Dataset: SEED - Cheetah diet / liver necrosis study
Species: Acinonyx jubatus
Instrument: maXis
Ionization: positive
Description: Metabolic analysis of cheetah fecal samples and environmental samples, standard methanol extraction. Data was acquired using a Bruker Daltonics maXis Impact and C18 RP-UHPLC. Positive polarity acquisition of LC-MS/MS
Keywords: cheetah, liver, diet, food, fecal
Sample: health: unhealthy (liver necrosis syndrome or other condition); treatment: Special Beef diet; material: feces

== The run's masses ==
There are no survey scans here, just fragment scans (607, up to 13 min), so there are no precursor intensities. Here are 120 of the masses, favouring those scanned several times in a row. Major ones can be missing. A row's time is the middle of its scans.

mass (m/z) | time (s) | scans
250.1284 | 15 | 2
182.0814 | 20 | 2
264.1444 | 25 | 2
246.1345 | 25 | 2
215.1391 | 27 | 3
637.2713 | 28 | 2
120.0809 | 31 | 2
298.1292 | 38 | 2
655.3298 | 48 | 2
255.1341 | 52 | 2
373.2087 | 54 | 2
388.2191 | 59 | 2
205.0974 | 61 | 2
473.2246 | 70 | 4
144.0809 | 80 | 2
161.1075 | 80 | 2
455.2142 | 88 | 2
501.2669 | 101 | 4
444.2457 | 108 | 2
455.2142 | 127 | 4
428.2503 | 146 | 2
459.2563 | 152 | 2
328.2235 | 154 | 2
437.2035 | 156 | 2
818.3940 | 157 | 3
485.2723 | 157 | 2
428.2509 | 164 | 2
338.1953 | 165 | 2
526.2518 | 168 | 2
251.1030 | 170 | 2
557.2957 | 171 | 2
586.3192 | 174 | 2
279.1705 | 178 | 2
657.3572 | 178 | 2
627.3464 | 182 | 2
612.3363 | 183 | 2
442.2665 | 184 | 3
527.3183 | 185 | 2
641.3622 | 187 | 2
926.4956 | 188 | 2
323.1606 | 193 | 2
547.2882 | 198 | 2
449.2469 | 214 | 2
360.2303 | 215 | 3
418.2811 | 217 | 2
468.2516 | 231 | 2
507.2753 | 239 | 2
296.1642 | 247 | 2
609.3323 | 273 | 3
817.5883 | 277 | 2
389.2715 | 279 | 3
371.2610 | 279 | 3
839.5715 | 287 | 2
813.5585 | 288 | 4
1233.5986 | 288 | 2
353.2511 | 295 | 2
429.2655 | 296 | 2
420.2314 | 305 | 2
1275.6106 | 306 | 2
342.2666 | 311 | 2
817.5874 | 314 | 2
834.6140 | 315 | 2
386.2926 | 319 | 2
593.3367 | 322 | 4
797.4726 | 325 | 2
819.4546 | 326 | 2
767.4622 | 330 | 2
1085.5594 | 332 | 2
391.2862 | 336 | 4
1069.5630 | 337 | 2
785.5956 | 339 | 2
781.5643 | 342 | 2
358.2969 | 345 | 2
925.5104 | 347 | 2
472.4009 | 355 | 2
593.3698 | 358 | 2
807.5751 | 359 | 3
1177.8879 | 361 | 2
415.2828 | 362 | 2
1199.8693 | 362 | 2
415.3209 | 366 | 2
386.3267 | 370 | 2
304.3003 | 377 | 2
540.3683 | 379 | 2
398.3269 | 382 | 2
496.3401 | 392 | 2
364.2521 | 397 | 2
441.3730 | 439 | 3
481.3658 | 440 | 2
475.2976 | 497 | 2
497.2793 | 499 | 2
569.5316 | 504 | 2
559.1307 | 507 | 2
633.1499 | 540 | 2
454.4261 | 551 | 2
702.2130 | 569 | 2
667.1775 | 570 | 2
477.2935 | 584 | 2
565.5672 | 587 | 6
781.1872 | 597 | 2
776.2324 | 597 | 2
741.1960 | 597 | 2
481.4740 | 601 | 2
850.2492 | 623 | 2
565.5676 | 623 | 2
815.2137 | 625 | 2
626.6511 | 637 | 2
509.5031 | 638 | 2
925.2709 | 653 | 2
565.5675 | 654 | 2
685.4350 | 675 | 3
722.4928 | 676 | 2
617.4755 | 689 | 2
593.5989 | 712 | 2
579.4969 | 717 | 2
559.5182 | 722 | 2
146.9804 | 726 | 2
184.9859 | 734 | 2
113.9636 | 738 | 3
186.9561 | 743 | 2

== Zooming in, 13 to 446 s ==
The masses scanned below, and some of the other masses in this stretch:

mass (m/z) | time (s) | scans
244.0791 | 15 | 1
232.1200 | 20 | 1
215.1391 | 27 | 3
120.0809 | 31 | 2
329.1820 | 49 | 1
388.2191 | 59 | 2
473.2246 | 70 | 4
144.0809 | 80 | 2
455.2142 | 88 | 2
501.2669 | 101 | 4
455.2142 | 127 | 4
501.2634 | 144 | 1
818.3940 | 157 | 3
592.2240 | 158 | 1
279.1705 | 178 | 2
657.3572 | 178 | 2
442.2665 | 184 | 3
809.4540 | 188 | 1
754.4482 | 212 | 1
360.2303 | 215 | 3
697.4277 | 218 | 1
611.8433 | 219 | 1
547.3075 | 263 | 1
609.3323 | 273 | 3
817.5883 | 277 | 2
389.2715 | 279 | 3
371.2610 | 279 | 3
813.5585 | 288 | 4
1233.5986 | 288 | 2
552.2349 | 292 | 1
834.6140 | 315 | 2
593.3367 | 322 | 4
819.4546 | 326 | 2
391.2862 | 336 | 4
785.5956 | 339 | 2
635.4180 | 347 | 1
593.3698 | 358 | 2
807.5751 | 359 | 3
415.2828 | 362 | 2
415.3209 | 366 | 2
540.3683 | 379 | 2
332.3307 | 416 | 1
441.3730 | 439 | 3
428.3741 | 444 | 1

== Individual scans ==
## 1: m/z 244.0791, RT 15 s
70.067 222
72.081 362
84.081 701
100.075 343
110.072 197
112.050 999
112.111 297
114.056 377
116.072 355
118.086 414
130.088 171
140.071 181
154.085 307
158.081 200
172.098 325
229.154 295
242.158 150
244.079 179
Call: Ion C8H15NNaO6+, likely [M+Na]+ of C8H15NO6; structure open. Another ion of the same compound would help confirm this. (p = 0.81).
Peak formulas, by exact mass:
70.067 C4H8N+
72.081 C4H10N+
84.081 C5H10N+
100.075 C5H10NO+
114.056 C5H8NO2+
116.072 C5H10NO2+
118.086 C5H12NO2+
130.088 C6H12NO2+
140.071 C7H10NO2+
154.085 C6H13NNaO2+ (C2H2O4 lost)
244.079 precursor

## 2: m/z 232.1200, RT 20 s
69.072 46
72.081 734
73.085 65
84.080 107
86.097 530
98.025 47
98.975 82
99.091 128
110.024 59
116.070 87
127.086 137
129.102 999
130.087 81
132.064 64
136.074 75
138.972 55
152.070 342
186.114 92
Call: Tentative formulas, best first: C11H14N5O+ 0.70. The first would be C11H13N5O as [M+H]+. Under C11H14N5O+: assigned product ions: 127.086 C6H11N2O+, 99.091 C5H11N2+, 84.080 C5H10N+, 72.081 C4H10N+, 69.072 C5H9+. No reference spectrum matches.

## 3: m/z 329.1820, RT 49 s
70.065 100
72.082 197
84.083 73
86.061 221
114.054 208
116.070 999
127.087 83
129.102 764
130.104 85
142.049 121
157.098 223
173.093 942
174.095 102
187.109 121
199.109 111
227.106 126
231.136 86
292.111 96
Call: Ion C14H25N4O5+, likely [M+H]+ of C14H24N4O5; structure open. (p = 0.83).
Peak formulas, by exact mass:
70.065 C4H8N+
72.082 C4H10N+
86.061 C4H8NO+
116.070 C5H10NO2+
127.087 C6H11N2O+
129.102 C6H13N2O+
142.049 C6H8NO3+
157.098 C7H13N2O2+
173.093 C7H13N2O3+
187.109 C8H15N2O3+
199.109 C9H15N2O3+
231.136 C10H19N2O4+ (C4H6N2O lost)
Possible structures for C14H24N4O5 [M+H]+ (probability):
CC(C)C(NC(=O)CN)C(=O)NCC(=O)N1CCCC1C(=O)O (in silico) (0.17)
none of these (0.83)

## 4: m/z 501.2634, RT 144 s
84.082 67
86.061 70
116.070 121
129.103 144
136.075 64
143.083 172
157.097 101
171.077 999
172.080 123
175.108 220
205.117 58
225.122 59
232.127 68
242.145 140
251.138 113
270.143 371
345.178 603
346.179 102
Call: Low-mass fragments fit 116.070 C5H10NO2+, 86.061 C4H8NO+, 84.082 C5H10N+. Formula: undetermined. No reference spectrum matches.

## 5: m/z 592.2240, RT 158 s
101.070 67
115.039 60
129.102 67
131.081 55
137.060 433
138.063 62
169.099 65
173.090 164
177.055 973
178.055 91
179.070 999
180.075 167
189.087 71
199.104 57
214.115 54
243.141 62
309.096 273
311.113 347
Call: Low-mass fragments fit 131.081 C5H11N2O2+, 101.070 C4H9N2O+. Formula: undetermined. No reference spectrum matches.

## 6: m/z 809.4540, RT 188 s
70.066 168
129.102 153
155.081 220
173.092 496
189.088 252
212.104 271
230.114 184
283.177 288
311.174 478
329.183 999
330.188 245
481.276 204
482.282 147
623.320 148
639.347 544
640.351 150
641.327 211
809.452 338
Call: Low-mass fragments fit 70.066 C4H8N+. Formula: undetermined. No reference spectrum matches.

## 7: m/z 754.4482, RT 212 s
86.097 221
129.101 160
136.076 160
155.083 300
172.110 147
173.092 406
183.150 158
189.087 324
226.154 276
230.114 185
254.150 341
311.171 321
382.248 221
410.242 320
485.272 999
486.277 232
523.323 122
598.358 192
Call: Low-mass fragments fit 86.097 C5H12N+. Formula: undetermined. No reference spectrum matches.

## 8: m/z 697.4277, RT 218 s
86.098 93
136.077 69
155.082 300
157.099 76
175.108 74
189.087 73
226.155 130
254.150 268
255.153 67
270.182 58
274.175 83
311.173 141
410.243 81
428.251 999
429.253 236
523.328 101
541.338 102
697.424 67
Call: Tentative composition C32H57N8O9+. (p = 0.65).
Peak formulas, by exact mass:
86.098 C5H12N+
136.077 C8H10NO+
155.082 C7H11N2O2+
157.099 C7H13N2O2+
175.108 C7H15N2O3+
226.155 C11H20N3O2+
254.150 C12H20N3O3+
270.182 C13H24N3O3+
697.424 precursor

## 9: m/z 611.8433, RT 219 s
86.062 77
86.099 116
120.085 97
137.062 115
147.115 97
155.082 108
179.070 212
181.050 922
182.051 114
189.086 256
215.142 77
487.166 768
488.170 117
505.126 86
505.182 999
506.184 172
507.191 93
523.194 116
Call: Low-mass fragments fit 86.099 C5H12N+, 86.062 C4H8NO+. Formula: undetermined. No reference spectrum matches.

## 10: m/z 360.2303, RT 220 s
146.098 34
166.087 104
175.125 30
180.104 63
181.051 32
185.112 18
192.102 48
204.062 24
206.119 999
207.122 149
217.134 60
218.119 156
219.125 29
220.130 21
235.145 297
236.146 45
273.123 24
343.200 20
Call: Tentative composition C20H30N3O3+. (p = 0.73).
Peak formulas, by exact mass:
166.087 C9H12NO2+
180.104 C10H14NO2+
192.102 C11H14NO2+
206.119 C12H16NO2+
217.134 C13H17N2O+
218.119 C13H16NO2+
235.145 C13H19N2O2+

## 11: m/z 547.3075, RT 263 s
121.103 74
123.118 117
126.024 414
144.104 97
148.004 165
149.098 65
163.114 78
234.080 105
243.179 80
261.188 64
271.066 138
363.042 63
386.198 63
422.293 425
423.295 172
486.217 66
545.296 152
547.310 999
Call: Low-mass fragments fit 144.104 C7H14NO2+, 123.118 C9H15+, 121.103 C9H13+. Formula: undetermined. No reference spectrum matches.

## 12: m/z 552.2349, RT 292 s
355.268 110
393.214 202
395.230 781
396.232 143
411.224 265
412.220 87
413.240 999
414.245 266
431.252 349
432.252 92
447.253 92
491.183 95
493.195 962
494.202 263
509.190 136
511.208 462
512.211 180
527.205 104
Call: Formula: undetermined. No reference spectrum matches.

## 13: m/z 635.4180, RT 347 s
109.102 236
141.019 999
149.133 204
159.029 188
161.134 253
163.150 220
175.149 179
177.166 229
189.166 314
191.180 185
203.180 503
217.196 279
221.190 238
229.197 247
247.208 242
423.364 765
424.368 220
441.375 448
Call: Ion C36H59O9+, likely [M+H]+ of C36H58O9; structure open. (p = 0.87).
Peak formulas, by exact mass:
109.102 C8H13+
141.019 C6H5O4+
149.133 C11H17+
159.029 C6H7O5+
161.134 C12H17+
163.150 C12H19+
175.149 C13H19+
177.166 C13H21+
189.166 C14H21+
191.180 C14H23+
203.180 C15H23+
217.196 C16H25+
221.190 C15H25O+
229.197 C17H25+
247.208 C17H27O+
423.364 C30H47O+
441.375 C30H49O2+
Possible structures for C36H58O9 [M+H]+ (probability):
soyasapogenol B 3-O-beta-glucuronide, CC1(C)CC(O)C2(C)CCC3(C)C(=CCC4C5(C)CCC(OC6OC(C(=O)O)C(O)C(O)C6O)C(C)(CO)C5CCC43C)C2C1 (0.17)
none of these (0.83)

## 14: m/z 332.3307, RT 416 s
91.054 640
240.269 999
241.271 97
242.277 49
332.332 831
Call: Ion formula C23H42N+; adduct and structure open. (p = 0.97). Class: Benzene and substituted derivatives. This scan alone may not settle the call.
Peak formulas, by exact mass:
91.054 C7H7+
240.269 C16H34N+ (C7H8 lost)
332.332 precursor

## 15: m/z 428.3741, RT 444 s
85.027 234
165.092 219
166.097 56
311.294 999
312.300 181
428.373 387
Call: Tentative formulas, best first: C25H50NO4+ 0.54. Under C25H50NO4+: assigned ions: 311.294 C20H39O2+, 165.092 C10H13O2+. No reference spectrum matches.

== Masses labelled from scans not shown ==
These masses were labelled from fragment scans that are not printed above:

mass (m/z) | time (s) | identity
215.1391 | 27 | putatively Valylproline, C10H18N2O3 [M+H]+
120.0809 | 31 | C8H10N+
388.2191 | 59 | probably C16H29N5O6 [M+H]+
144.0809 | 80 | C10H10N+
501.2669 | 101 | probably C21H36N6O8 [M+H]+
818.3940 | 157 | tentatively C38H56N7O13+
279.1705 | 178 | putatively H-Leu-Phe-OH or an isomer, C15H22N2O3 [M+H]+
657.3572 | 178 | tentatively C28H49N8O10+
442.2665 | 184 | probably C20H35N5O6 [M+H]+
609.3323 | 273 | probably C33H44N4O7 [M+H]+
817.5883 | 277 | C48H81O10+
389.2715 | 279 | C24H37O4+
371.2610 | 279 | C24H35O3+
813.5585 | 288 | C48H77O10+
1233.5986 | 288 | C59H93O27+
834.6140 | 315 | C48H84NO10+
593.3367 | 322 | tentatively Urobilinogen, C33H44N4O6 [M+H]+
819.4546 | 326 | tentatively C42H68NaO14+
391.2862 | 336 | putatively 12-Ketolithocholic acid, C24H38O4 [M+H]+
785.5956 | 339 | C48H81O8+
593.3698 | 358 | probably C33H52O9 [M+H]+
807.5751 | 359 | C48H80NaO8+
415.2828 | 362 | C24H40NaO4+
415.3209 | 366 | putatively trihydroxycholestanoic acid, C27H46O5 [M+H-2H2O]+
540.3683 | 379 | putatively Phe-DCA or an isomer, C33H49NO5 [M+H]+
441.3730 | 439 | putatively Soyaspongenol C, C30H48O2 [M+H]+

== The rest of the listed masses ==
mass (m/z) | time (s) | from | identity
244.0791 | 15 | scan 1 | probably C8H15NO6 [M+Na]+
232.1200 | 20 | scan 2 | unknown
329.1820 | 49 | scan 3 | probably C14H24N4O5 [M+H]+
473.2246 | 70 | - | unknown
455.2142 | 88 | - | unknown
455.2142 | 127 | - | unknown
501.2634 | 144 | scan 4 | unknown
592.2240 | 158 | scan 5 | unknown
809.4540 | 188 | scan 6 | unknown
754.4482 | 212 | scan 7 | unknown
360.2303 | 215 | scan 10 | tentatively C20H30N3O3+
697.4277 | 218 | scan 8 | tentatively C32H57N8O9+
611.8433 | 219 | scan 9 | unknown
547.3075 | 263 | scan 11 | unknown
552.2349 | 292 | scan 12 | unknown
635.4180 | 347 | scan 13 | probably C36H58O9 [M+H]+
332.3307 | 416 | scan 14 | probably C23H42N+
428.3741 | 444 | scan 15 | unknown